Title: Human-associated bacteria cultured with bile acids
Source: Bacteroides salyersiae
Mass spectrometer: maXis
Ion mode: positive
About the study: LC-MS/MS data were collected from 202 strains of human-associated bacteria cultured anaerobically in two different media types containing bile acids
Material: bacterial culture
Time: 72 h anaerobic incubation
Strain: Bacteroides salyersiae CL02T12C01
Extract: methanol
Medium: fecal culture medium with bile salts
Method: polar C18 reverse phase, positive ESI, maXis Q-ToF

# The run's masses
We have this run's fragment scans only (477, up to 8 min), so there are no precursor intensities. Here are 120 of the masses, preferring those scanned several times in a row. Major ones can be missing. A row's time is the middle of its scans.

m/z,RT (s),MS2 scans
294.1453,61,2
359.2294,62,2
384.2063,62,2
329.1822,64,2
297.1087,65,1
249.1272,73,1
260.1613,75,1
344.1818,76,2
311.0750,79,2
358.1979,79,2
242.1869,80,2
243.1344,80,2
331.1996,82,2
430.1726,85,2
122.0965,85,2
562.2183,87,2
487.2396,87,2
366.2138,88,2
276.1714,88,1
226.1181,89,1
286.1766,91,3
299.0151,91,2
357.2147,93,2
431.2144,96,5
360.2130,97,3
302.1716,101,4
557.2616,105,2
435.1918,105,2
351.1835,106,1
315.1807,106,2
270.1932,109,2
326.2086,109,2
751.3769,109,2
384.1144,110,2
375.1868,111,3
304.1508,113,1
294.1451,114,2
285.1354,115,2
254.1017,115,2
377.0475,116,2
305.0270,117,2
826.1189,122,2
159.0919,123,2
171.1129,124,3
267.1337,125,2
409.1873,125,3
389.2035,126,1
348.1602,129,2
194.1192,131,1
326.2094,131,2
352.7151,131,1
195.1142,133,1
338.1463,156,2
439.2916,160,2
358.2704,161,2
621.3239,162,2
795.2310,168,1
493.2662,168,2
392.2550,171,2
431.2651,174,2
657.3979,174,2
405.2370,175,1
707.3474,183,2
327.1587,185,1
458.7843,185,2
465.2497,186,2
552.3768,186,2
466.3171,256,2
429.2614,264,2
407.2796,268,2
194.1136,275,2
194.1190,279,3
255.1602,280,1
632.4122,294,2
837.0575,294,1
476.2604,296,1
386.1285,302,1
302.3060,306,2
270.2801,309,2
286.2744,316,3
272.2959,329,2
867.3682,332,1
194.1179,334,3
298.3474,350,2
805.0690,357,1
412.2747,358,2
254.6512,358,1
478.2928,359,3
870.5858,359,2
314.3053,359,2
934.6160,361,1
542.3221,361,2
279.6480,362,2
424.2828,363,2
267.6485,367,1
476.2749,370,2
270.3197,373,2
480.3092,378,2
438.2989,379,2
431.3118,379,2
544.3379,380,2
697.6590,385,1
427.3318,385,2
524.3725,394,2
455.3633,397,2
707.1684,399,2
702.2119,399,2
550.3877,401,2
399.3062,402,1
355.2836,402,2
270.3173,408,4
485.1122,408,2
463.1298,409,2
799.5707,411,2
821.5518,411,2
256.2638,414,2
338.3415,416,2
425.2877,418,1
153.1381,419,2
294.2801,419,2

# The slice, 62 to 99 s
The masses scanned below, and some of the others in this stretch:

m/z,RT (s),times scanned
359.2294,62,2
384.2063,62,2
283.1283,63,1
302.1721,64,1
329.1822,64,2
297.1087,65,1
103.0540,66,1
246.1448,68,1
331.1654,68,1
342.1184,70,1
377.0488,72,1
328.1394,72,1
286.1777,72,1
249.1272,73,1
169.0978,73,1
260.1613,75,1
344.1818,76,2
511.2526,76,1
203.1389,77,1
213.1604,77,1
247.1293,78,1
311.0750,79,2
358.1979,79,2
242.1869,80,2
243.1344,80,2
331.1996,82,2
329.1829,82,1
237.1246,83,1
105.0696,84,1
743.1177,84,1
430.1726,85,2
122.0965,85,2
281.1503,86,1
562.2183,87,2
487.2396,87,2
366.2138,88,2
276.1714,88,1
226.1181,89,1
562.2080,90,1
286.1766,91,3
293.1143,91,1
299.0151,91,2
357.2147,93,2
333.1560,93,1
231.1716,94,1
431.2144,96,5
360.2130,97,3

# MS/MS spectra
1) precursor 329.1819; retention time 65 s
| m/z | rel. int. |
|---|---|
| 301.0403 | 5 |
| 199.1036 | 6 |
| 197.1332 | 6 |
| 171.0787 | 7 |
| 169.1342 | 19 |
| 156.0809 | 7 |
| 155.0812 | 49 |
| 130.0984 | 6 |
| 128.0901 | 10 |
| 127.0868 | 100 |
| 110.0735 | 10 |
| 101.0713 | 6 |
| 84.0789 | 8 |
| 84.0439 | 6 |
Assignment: Ion formula probably C14H25N4O5+.
Fragment ions:
199.1036 = C4H15N4O5+ loss of C10H10
169.1342 = C9H17N2O+ loss of C5H8N2O4
156.0809 = C11H10N+
155.0812 = C7H11N2O2+ loss of C7H14N2O3
127.0868 = C6H11N2O+
101.0713 = C4H9N2O+
84.0439 = C4H6NO+

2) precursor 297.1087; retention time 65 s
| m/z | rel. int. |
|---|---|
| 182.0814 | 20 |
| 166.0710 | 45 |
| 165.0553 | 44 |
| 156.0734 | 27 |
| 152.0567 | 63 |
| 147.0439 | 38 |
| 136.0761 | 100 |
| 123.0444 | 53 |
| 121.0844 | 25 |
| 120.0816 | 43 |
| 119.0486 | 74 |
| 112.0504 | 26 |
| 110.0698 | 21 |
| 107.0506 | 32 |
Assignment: Ion C13H17N2O6+, likely [M+H]+ of C13H16N2O6; structure open.
Fragment ions:
182.0814 = C9H12NO3+ loss of C4H5NO3
166.0710 = C5H12NO5+ loss of C8H5NO
165.0553 = C9H9O3+ loss of C4H8N2O3
147.0439 = C9H7O2+ loss of C4H10N2O4
136.0761 = C8H10NO+ loss of C5H7NO5
123.0444 = C7H7O2+ loss of C6H10N2O4
120.0816 = C8H10N+ loss of C5H7NO6
119.0486 = C8H7O+ loss of C5H10N2O5
Ranked candidates for C13H16N2O6 [M+H]+:
Aspartyltyrosine, NC(CC(=O)O)C(=O)NC(Cc1ccc(O)cc1)C(=O)O 0.39
NC(CC(=O)NC(Cc1ccc(O)cc1)C(=O)O)C(=O)O 0.06
Tyrosyl-Aspartate, NC(Cc1ccc(O)cc1)C(=O)NC(CC(=O)O)C(=O)O 0.05
not listed 0.50

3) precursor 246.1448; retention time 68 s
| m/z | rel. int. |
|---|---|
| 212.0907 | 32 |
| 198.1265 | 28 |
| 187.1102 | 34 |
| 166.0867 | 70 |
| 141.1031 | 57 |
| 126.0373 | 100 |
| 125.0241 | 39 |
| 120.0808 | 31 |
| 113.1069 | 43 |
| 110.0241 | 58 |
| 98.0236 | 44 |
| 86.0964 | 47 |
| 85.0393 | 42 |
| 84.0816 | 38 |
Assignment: The ion is C10H20N3O4+. This scan alone may not settle the call.

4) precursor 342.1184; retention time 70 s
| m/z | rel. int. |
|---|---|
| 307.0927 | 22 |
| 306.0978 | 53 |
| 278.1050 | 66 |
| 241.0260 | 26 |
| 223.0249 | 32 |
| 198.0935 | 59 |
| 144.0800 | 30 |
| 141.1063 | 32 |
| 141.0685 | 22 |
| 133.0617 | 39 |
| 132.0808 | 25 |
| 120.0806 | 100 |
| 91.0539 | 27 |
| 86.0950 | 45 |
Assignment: Ion formula probably C15H20NO8+. This scan alone may not settle the call.

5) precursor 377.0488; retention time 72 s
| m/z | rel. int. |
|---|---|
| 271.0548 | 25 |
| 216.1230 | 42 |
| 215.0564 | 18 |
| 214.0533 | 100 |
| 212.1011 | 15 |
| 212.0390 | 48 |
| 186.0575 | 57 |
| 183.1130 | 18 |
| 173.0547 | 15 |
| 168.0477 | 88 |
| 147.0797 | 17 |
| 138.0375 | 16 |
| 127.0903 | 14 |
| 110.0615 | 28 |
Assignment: Fragments with one fitting formula: 173.0547 C6H9N2O4+.

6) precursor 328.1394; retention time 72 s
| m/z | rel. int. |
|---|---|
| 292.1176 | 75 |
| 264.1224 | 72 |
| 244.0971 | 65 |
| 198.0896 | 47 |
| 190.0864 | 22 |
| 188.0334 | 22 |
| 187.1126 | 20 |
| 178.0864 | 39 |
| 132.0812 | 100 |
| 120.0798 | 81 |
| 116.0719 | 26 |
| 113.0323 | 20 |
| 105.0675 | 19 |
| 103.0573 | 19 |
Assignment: Ion formula probably C15H22NO7+.
Fragment ions:
292.1176 = C15H18NO5+ loss of 2 H2O
264.1224 = C14H18NO4+ loss of CH2O2 + H2O
244.0971 = C14H14NO3+
198.0896 = C10H14O4+•
190.0864 = C11H12NO2+ loss of C4H10O5
187.1126 = C13H15O+ loss of C2H7NO6
178.0864 = C10H12NO2+ loss of C5H10O5
132.0812 = C9H10N+ loss of C6H12O7
120.0798 = C8H10N+

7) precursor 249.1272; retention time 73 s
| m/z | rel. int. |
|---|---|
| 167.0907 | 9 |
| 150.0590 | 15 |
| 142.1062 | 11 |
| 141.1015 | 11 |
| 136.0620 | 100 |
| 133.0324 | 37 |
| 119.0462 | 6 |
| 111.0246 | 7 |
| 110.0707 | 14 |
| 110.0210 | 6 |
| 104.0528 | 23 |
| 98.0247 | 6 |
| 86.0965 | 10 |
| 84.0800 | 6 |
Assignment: The ion is C10H21N2O3S+. This scan alone may not settle the call.
Fragment ions:
150.0590 = C5H12NO2S+ loss of C5H9NO
141.1015 = C7H13N2O+ loss of C3H8O2S
136.0620 = C7H8N2O+•
133.0324 = C5H9O2S+ loss of C5H12N2O
104.0528 = C4H10NS+ loss of C6H11NO3
86.0965 = C5H12N+ loss of C5H9NO3S
84.0800 = C5H10N+ loss of C5H11NO3S

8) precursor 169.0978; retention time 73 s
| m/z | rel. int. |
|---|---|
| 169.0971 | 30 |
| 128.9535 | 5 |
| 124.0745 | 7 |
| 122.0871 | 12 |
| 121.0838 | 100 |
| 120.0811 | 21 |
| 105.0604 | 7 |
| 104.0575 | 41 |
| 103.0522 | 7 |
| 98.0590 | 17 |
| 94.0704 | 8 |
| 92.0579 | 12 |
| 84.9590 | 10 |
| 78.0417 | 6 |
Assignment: Ion formula probably C8H13N2O2+. Some main peaks are unassigned, so the spectrum may be mixed.

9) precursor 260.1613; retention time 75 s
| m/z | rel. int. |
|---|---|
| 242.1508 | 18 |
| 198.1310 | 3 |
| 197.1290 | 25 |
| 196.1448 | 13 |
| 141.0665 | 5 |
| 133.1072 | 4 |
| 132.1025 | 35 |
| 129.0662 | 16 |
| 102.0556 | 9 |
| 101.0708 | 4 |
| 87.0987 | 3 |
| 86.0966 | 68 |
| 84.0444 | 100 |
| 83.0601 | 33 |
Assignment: Tentatively Gln-Leu, CC(C)CC(NC(=O)C(N)CCC(N)=O)C(=O)O or a related isomer (C11H21N3O4, [M+H]+). Likely class: Carboxylic acids and derivatives.
Fragment ions:
242.1508 = C11H20N3O3+ loss of H2O
197.1290 = C10H17N2O2+ loss of CH5NO2
196.1448 = C10H18N3O+ loss of CH2O2 + H2O
141.0665 = C6H9N2O2+ loss of C5H13NO2
132.1025 = C6H14NO2+ loss of C5H8N2O2
129.0662 = C5H9N2O2+ loss of C6H13NO2
102.0556 = C4H8NO2+ loss of C7H14N2O2
86.0966 = C5H12N+ loss of C6H10N2O4
84.0444 = C4H6NO+ loss of C7H16N2O3
83.0601 = C4H7N2+ loss of C7H15NO4

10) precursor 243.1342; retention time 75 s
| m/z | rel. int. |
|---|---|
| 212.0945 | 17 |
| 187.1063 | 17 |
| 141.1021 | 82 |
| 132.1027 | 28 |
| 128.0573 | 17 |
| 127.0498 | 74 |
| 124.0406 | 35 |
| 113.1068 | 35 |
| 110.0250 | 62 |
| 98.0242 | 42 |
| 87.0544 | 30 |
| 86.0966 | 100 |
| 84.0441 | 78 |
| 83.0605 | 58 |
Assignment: Ion formula probably C11H19N2O4+.
Fragment ions:
141.1021 = C7H13N2O+ loss of C4H6O3
132.1027 = C6H14NO2+ loss of C5H5NO2
127.0498 = C5H7N2O2+ loss of C6H12O2
113.1068 = C6H13N2+ loss of C5H6O4
98.0242 = C4H4NO2+ loss of C7H15NO2
87.0544 = C3H7N2O+ loss of C8H12O3
86.0966 = C5H12N+ loss of C6H7NO4
84.0441 = C4H6NO+ loss of C7H13NO3
83.0605 = C4H7N2+ loss of C7H12O4

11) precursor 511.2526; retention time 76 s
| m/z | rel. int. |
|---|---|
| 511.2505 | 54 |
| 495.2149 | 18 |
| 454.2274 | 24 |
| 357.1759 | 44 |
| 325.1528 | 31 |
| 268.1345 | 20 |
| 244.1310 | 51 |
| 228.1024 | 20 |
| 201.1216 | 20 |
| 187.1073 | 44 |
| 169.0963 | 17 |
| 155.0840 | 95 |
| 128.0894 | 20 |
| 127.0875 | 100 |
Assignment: Tentatively CC(NC(=O)C1CCCN1C(=O)CNC(=O)C1CC(O)CN1C(=O)C1CCCN1C(=O)CN)C(=O)O or a related isomer (C22H34N6O8, [M+H]+). This scan alone may not settle the call.
Fragment ions:
511.2505 = precursor
454.2274 = C20H32N5O7+ loss of C2H3NO
357.1759 = C15H25N4O6+ loss of C7H10N2O2
325.1528 = C19H21N2O3+
268.1345 = C17H18NO2+
228.1024 = C14H14NO2+
187.1073 = C8H15N2O3+
169.0963 = C8H13N2O2+
127.0875 = C6H11N2O+
Ranked candidates for C22H34N6O8 [M+H]+:
CC(NC(=O)C1CCCN1C(=O)CNC(=O)C1CC(O)CN1C(=O)C1CCCN1C(=O)CN)C(=O)O 0.28
not listed 0.72

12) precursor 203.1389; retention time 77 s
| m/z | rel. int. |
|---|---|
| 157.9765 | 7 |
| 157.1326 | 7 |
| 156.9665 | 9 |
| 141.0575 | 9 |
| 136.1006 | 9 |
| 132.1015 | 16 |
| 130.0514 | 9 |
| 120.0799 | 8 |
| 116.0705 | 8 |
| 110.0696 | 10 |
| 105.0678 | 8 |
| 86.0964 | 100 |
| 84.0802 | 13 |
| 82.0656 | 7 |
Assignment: Ion C9H19N2O3+, likely [M+H]+ of C9H18N2O3; structure open.
Fragment ions:
157.1326 = C8H17N2O+ loss of CH2O2
132.1015 = C6H14NO2+ loss of C3H5NO
120.0799 = C8H10N+
116.0705 = C5H10NO2+ loss of C4H9NO
86.0964 = C5H12N+ loss of C4H7NO3
84.0802 = C5H10N+ loss of C4H9NO3
82.0656 = C5H8N+ loss of C4H11NO3
Ranked candidates for C9H18N2O3 [M+H]+:
Ala-Ile, CCC(C)C(NC(=O)C(C)N)C(=O)O 0.06
Ala-Leu, CC(C)CC(NC(=O)C(C)N)C(=O)O 0.06
Leu-ala, CC(C)CC(N)C(=O)NC(C)C(=O)O 0.03
not listed 0.85

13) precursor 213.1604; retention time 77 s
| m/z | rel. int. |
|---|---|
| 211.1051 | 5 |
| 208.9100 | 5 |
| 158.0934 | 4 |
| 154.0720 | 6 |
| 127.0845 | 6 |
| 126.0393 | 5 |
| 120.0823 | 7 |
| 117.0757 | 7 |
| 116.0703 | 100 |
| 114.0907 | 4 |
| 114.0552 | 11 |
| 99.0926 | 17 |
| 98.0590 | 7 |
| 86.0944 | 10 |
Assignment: Ion formula probably C11H21N2O2+.
Fragment ions:
116.0703 = C5H10NO2+ loss of C6H11N
114.0907 = C6H12NO+ loss of C5H9NO
114.0552 = C5H8NO2+ loss of C6H13N
99.0926 = C5H11N2+ loss of C6H10O2
98.0590 = C5H8NO+ loss of C6H13NO

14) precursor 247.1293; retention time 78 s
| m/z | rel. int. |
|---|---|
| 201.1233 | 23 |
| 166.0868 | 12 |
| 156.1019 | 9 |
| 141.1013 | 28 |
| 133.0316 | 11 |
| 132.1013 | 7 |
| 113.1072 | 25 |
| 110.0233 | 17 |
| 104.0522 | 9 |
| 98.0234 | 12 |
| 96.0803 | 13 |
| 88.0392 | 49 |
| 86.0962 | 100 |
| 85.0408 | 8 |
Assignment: Tentatively aspartylleucine, CC(C)CC(NC(=O)C(N)CC(=O)O)C(=O)O or a related isomer (C10H18N2O5, [M+H]+). Likely class: Carboxylic acids and derivatives.
Fragment ions:
201.1233 = C9H17N2O3+ loss of CH2O2
166.0868 = C9H12NO2+
156.1019 = C8H14NO2+ loss of C2H5NO3
141.1013 = C7H13N2O+ loss of C3H6O4
132.1013 = C6H14NO2+ loss of C4H5NO3
113.1072 = C6H13N2+ loss of C4H6O5
110.0233 = C5H4NO2+
98.0234 = C4H4NO2+ loss of C6H15NO3
96.0803 = C6H10N+ loss of C4H9NO5
88.0392 = C3H6NO2+ loss of C7H13NO3
86.0962 = C5H12N+ loss of C5H7NO5

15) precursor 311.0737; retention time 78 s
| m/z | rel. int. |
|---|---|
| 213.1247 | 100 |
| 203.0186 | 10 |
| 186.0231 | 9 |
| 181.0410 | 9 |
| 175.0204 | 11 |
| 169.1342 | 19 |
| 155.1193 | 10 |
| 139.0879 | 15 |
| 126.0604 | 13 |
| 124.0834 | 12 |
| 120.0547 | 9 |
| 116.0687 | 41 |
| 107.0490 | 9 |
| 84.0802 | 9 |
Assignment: Ion formula probably C12H16NaO8+. Another ion of the same compound would help confirm this. Some main peaks are unassigned, so the spectrum may be mixed.

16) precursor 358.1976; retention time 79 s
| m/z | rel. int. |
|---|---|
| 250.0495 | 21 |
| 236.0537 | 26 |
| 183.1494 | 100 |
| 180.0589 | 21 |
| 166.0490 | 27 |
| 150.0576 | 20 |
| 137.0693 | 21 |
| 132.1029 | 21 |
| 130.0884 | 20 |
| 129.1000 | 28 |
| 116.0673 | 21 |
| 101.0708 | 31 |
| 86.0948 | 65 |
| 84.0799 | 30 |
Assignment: Ion formula probably C16H28N3O6+.

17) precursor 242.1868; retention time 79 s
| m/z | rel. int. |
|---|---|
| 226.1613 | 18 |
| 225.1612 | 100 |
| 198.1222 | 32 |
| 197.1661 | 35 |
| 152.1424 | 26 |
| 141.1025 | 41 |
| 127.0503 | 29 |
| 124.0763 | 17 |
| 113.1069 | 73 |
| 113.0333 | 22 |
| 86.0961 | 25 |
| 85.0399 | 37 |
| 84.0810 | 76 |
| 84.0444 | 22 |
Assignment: Ion C12H24N3O2+, likely [M+H]+ of C12H23N3O2; structure open.
Fragment ions:
152.1424 = C10H18N+ loss of C2H6N2O2
141.1025 = C7H13N2O+ loss of C5H11NO
127.0503 = C5H7N2O2+ loss of C7H17N
124.0763 = C7H10NO+ loss of C5H14N2O
113.1069 = C6H13N2+ loss of C6H11NO2
86.0961 = C5H12N+ loss of C7H12N2O2
85.0399 = C3H5N2O+ loss of C9H19NO
84.0810 = C5H10N+ loss of C7H14N2O2
84.0444 = C4H6NO+ loss of C8H18N2O
Ranked candidates for C12H23N3O2 [M+H]+:
3-(4-aminobutyl)-6-(2-methylpropyl)piperazine-2,5-dione, CC(C)CC1NC(=O)C(CCCCN)NC1=O 0.27
3-(4-aminobutyl)-6-[(2S)-butan-2-yl]piperazine-2,5-dione, CCC(C)C1NC(=O)C(CCCCN)NC1=O (in silico) 0.08
not listed 0.65

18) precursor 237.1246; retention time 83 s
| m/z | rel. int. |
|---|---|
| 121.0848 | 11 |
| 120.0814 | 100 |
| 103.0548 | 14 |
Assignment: Ion C12H17N2O3+, likely [M+H]+ of C12H16N2O3; structure open. This scan alone may not settle the call.
Fragment ions:
120.0814 = C8H10N+ loss of C4H7NO3
103.0548 = C8H7+ loss of C4H10N2O3

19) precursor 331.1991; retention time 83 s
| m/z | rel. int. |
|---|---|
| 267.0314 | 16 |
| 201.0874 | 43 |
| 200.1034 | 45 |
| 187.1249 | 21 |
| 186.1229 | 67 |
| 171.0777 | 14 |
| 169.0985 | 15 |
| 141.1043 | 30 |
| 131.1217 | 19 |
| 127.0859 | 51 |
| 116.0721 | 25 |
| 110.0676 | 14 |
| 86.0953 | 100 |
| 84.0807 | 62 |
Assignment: The ion is C14H27N4O5+. This scan alone may not settle the call.

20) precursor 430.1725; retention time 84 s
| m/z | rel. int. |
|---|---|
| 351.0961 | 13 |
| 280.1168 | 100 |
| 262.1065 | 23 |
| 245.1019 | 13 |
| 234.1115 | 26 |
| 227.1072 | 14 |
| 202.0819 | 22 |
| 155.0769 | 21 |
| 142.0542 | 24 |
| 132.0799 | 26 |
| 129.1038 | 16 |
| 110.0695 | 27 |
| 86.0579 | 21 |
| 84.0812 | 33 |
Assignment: Ion C19H28NO10+, likely [M+H]+ of C19H27NO10; structure open. This scan alone may not settle the call.
Fragment ions:
351.0961 = C16H17NO8+•
280.1168 = C14H18NO5+ loss of C5H10O5
262.1065 = C14H16NO4+ loss of C5H12O6
245.1019 = C11H17O6+ loss of C8H11NO4
234.1115 = C13H16NO3+ loss of C6H12O7
227.1072 = C15H15O2+
132.0799 = C9H10N+
84.0812 = C5H10N+

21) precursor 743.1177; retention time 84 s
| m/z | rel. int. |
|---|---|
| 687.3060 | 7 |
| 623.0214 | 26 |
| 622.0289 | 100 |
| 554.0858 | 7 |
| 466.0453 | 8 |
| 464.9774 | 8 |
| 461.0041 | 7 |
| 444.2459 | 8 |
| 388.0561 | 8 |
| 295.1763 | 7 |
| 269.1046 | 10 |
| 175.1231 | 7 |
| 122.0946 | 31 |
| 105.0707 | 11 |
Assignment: Fragments with one fitting formula: 105.0707 C8H9+.

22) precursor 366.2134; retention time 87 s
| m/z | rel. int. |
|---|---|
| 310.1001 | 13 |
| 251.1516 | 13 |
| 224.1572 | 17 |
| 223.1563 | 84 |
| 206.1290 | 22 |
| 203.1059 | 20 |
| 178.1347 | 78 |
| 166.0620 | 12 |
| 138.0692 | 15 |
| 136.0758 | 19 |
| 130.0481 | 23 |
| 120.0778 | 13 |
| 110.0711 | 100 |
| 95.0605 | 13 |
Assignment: Ion formula probably C17H28N5O4+.
Fragment ions:
223.1563 = C11H19N4O+ loss of C6H9NO3
206.1290 = C11H16N3O+ loss of C6H12N2O3
203.1059 = C13H15O2+ loss of C4H13N5O2
178.1347 = C10H16N3+ loss of C7H12N2O4
166.0620 = C7H8N3O2+
136.0758 = C8H10NO+
110.0711 = C5H8N3+
95.0605 = C5H7N2+
Ranked candidates for C17H27N5O4 [M+H]+:
CCC(C)C(N)C(=O)NC(Cc1cnc[nH]1)C(=O)N1CCCC1C(=O)O 0.15
CCC(C)C(NC(=O)C(N)Cc1cnc[nH]1)C(=O)N1CCCC1C(=O)O 0.13
CC(C)CC(NC(=O)C(N)Cc1cnc[nH]1)C(=O)N1CCCC1C(=O)O 0.06
CC(C)CC(N)C(=O)NC(Cc1cnc[nH]1)C(=O)N1CCCC1C(=O)O 0.06
CC(C)CC(NC(=O)C(Cc1cnc[nH]1)NC(=O)C1CCCN1)C(=O)O 0.05
not listed 0.55

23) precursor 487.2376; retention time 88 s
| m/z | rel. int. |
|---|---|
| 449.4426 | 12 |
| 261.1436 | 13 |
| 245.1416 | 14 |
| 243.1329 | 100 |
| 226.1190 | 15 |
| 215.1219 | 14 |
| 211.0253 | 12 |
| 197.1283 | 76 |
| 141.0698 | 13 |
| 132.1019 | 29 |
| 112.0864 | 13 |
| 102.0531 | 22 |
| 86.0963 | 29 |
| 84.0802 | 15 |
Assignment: Fragments with one fitting formula: 141.0698 C11H9+, 112.0864 C5H10N3+, 86.0963 C5H12N+, 84.0802 C5H10N+. Often a marker: 86.0963 (leucine or isoleucine immonium), 84.0802 (lysine or pipecolate immonium); isomers are possible.

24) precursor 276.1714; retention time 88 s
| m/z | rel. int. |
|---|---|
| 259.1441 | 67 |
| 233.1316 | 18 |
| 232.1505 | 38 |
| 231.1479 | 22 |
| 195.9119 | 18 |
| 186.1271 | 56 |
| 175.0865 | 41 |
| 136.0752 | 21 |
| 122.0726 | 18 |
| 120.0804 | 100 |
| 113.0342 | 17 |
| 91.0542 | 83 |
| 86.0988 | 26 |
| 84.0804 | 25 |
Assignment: Ion C15H22N3O2+, likely [M+H]+ of C15H21N3O2; structure open.
Fragment ions:
259.1441 = C15H19N2O2+ loss of NH3
231.1479 = C14H19N2O+ loss of CH3NO
186.1271 = C13H16N+ loss of C2H6N2O2
175.0865 = C10H11N2O+ loss of C5H11NO
136.0752 = C8H10NO+ loss of C7H12N2O
122.0726 = C8H10O+•
120.0804 = C8H10N+ loss of C7H12N2O2
113.0342 = C4H5N2O2+ loss of C11H17N
91.0542 = C7H7+ loss of C8H15N3O2
84.0804 = C5H10N+ loss of C10H12N2O2
Ranked candidates:
3-(4-aminobutyl)-6-benzylpiperazine-2,5-dione, NCCCCC1NC(=O)C(Cc2ccccc2)NC1=O as [M+H]+ 0.21
phenylalanyllysine, NCCCCC(NC(=O)C(N)Cc1ccccc1)C(=O)O as [M+H-H2O]+ 0.05
not listed 0.74

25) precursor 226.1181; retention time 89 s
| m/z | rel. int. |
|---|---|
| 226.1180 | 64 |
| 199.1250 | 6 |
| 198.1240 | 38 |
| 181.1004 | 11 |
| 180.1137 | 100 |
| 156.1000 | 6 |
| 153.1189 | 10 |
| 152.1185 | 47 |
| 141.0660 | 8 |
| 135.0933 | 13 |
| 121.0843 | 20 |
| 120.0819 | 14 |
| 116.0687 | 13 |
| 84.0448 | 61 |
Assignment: Ion C10H16N3O3+, likely [M+H]+ of C10H15N3O3; structure open.
Fragment ions:
226.1180 = precursor
198.1240 = C9H16N3O2+ loss of CO
180.1137 = C9H14N3O+ loss of CH2O2
152.1185 = C8H14N3+ loss of C2H2O3
141.0660 = C6H9N2O2+ loss of C4H7NO
84.0448 = C4H6NO+ loss of C6H10N2O2

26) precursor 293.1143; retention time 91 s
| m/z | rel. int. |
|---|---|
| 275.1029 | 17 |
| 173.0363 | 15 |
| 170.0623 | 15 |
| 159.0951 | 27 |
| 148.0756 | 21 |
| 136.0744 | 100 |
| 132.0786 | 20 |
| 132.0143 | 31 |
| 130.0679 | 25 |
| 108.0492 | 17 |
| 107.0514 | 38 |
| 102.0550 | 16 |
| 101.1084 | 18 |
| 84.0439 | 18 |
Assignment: Ion formula probably C14H17N2O5+. This scan alone may not settle the call. Some main peaks are unassigned, so the spectrum may be mixed.

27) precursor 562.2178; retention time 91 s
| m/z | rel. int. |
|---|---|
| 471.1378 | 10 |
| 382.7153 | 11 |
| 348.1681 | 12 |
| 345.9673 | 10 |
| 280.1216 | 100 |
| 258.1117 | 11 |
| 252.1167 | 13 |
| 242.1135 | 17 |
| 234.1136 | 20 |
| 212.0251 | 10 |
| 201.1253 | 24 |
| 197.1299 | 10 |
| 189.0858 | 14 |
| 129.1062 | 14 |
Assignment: Ion formula probably C28H33N3NaO8+. Another ion of the same compound would help confirm this.
Fragment ions:
348.1681 = C19H23N3NaO2+
258.1117 = C15H16NO3+
234.1136 = C13H16NO3+
201.1253 = C12H18NaO+
189.0858 = C7H13N2O4+

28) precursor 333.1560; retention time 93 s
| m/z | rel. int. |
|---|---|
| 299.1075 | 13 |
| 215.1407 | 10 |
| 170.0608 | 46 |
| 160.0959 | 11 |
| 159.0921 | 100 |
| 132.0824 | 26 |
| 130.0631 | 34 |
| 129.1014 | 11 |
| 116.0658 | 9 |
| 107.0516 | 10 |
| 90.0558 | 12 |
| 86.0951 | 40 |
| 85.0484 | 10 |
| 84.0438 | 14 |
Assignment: Ion C16H21N4O4+, likely [M+H]+ of C16H20N4O4; structure open.
Fragment ions:
170.0608 = C11H8NO+ loss of C5H13N3O3
159.0921 = C10H11N2+ loss of C6H10N2O4
129.1014 = C6H13N2O+
90.0558 = C3H8NO2+
84.0438 = C4H6NO+
Ranked candidates for C16H20N4O4 [M+H]+:
tryptophylglutamine, NC(=O)CCC(NC(=O)C(N)Cc1c[nH]c2ccccc12)C(=O)O 0.22
Glutaminyl-tryptophan, NC(=O)CCC(N)C(=O)NC(Cc1c[nH]c2ccccc12)C(=O)O 0.10
not listed 0.68

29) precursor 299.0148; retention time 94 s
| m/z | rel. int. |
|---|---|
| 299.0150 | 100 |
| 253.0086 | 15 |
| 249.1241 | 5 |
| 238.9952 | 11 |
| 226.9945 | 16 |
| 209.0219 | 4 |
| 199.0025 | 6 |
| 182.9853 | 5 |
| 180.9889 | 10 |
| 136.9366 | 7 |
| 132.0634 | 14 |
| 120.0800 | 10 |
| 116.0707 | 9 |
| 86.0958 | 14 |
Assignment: Losses from the precursor: CH2O2 to 253.0086. Fragments with one fitting formula: 86.0958 C5H12N+. Often a marker: 86.0958 (leucine or isoleucine immonium); isomers are possible.

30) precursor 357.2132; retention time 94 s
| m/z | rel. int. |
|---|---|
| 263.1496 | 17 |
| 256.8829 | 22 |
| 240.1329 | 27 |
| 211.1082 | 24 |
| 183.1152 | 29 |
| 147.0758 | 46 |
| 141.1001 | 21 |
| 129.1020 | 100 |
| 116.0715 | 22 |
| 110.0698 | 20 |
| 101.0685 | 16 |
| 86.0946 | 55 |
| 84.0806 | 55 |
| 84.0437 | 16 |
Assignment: Tentatively Ile-Pro-Gln, CCC(C)C(N)C(=O)N1CCCC1C(=O)NC(CCC(N)=O)C(=O)O or a related isomer (C16H28N4O5, [M+H]+). This scan alone may not settle the call.
Fragment ions:
263.1496 = C13H19N4O2+
240.1329 = C11H18N3O3+ loss of C5H11NO2
211.1082 = C10H15N2O3+ loss of C6H14N2O2
147.0758 = C5H11N2O3+
129.1020 = C6H13N2O+
116.0715 = C5H10NO2+
84.0806 = C5H10N+
84.0437 = C4H6NO+
Ranked candidates for C16H28N4O5 [M+H]+:
Ile-Pro-Gln, CCC(C)C(N)C(=O)N1CCCC1C(=O)NC(CCC(N)=O)C(=O)O 0.35
Leu-Pro-Gln, CC(C)CC(N)C(=O)N1CCCC1C(=O)NC(CCC(N)=O)C(=O)O 0.18
not listed 0.47

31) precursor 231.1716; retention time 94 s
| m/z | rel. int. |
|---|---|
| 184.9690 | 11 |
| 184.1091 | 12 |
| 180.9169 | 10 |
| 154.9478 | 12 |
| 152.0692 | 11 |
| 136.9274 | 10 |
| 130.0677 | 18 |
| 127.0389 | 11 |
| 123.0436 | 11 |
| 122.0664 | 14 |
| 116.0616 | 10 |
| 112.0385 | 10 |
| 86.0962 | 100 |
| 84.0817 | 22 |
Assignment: Ion C11H23N2O3+, likely [M+H]+ of C11H22N2O3; structure open. Likely class: Carboxylic acids and derivatives. This scan alone may not settle the call.
Fragment ions:
127.0389 = C6H7O3+
123.0436 = C7H7O2+
116.0616 = C9H8+•
112.0385 = C5H6NO2+
86.0962 = C5H12N+ loss of C6H11NO3
84.0817 = C5H10N+ loss of C6H13NO3

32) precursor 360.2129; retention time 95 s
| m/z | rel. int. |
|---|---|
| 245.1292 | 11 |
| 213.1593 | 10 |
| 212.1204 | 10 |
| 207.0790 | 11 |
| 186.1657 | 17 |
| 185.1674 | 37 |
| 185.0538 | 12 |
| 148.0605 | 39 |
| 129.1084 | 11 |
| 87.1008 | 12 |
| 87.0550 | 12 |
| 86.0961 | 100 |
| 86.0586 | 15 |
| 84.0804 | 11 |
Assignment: Ion formula probably C16H30N3O6+.
Fragment ions:
245.1292 = C14H17N2O2+
213.1593 = C11H21N2O2+ loss of C5H9NO4
212.1204 = C15H16O+•
148.0605 = C5H10NO4+
87.0550 = C3H7N2O+
86.0961 = C5H12N+
84.0804 = C5H10N+
Ranked candidates for C16H29N3O6 [M+H]+:
Leu-Asp-Leu, CC(C)CC(N)C(=O)NC(CC(=O)O)C(=O)NC(CC(C)C)C(=O)O 0.12
Leu-Val-Glu, CC(C)CC(N)C(=O)NC(C(=O)NC(CCC(=O)O)C(=O)O)C(C)C 0.07
Ile-Val-Glu, CCC(C)C(N)C(=O)NC(C(=O)NC(CCC(=O)O)C(=O)O)C(C)C 0.06
not listed 0.75

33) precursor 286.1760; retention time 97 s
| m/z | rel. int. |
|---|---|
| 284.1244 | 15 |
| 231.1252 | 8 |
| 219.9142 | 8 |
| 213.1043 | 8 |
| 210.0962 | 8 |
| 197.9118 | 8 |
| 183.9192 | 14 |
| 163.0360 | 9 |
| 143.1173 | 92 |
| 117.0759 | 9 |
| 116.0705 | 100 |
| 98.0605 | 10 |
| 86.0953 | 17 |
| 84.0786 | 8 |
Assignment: Ion C13H24N3O4+, likely [M+H]+ of C13H23N3O4; structure open.
Fragment ions:
143.1173 = C7H15N2O+ loss of C6H9NO3
116.0705 = C5H10NO2+ loss of C8H14N2O2
98.0605 = C5H8NO+ loss of C8H16N2O3
Ranked candidates for C13H23N3O4 [M+H]+:
Gly-Ile-Pro, CCC(C)C(NC(=O)CN)C(=O)N1CCCC1C(=O)O 0.14
Gly-Leu-Pro, CC(C)CC(NC(=O)CN)C(=O)N1CCCC1C(=O)O 0.14
CC(C)CC(N)C(=O)NCC(=O)N1CCCC1C(=O)O 0.13
Val-Ala-Pro, CC(NC(=O)C(N)C(C)C)C(=O)N1CCCC1C(=O)O 0.09
Ile-Gly-Pro, CCC(C)C(N)C(=O)NCC(=O)N1CCCC1C(=O)O 0.07
not listed 0.43

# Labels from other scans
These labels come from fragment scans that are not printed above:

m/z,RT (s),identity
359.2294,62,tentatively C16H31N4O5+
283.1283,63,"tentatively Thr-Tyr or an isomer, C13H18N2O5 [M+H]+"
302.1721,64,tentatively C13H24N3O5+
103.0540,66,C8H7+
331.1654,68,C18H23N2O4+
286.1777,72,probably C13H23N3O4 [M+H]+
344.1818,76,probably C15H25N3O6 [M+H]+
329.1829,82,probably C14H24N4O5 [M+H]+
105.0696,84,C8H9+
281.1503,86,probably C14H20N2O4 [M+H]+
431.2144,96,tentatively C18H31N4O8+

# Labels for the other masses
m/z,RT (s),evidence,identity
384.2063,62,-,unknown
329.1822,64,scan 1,tentatively C14H25N4O5+
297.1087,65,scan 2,probably C13H16N2O6 [M+H]+
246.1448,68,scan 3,probably C10H20N3O4+
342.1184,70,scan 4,tentatively C15H20NO8+
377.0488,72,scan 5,unknown
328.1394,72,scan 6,tentatively C15H22NO7+
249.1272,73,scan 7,probably C10H21N2O3S+
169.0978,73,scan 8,tentatively C8H13N2O2+ (the spectrum may be mixed)
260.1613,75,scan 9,"tentatively Gln-Leu or an isomer, C11H21N3O4 [M+H]+"
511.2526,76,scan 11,"tentatively CC(NC(=O)C1CCCN1C(=O)CNC(=O)C1CC(O)CN1C(=O)C1CCCN1C(=O)CN)C(=O)O or an isomer, C22H34N6O8 [M+H]+"
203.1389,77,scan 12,probably C9H18N2O3 [M+H]+
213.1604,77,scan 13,tentatively C11H21N2O2+
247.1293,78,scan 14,"tentatively aspartylleucine or an isomer, C10H18N2O5 [M+H]+"
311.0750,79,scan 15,tentatively C12H16NaO8+ (the spectrum may be mixed)
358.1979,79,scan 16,tentatively C16H28N3O6+
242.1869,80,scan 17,probably C12H23N3O2 [M+H]+
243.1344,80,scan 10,tentatively C11H19N2O4+
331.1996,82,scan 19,probably C14H27N4O5+
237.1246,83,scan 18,probably C12H16N2O3 [M+H]+
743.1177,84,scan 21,unknown
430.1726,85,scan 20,probably C19H27NO10 [M+H]+
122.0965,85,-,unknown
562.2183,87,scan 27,tentatively C28H33N3NaO8+
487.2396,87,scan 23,unknown
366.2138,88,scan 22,tentatively C17H28N5O4+
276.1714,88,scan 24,probably C15H21N3O2 [M+H]+
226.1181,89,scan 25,probably C10H15N3O3 [M+H]+
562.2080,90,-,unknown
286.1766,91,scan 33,probably C13H23N3O4 [M+H]+
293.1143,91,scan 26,tentatively C14H17N2O5+ (the spectrum may be mixed)
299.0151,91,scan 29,unknown
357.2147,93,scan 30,"tentatively Ile-Pro-Gln or an isomer, C16H28N4O5 [M+H]+"
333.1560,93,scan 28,probably C16H20N4O4 [M+H]+
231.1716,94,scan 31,probably C11H22N2O3 [M+H]+
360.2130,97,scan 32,tentatively C16H30N3O6+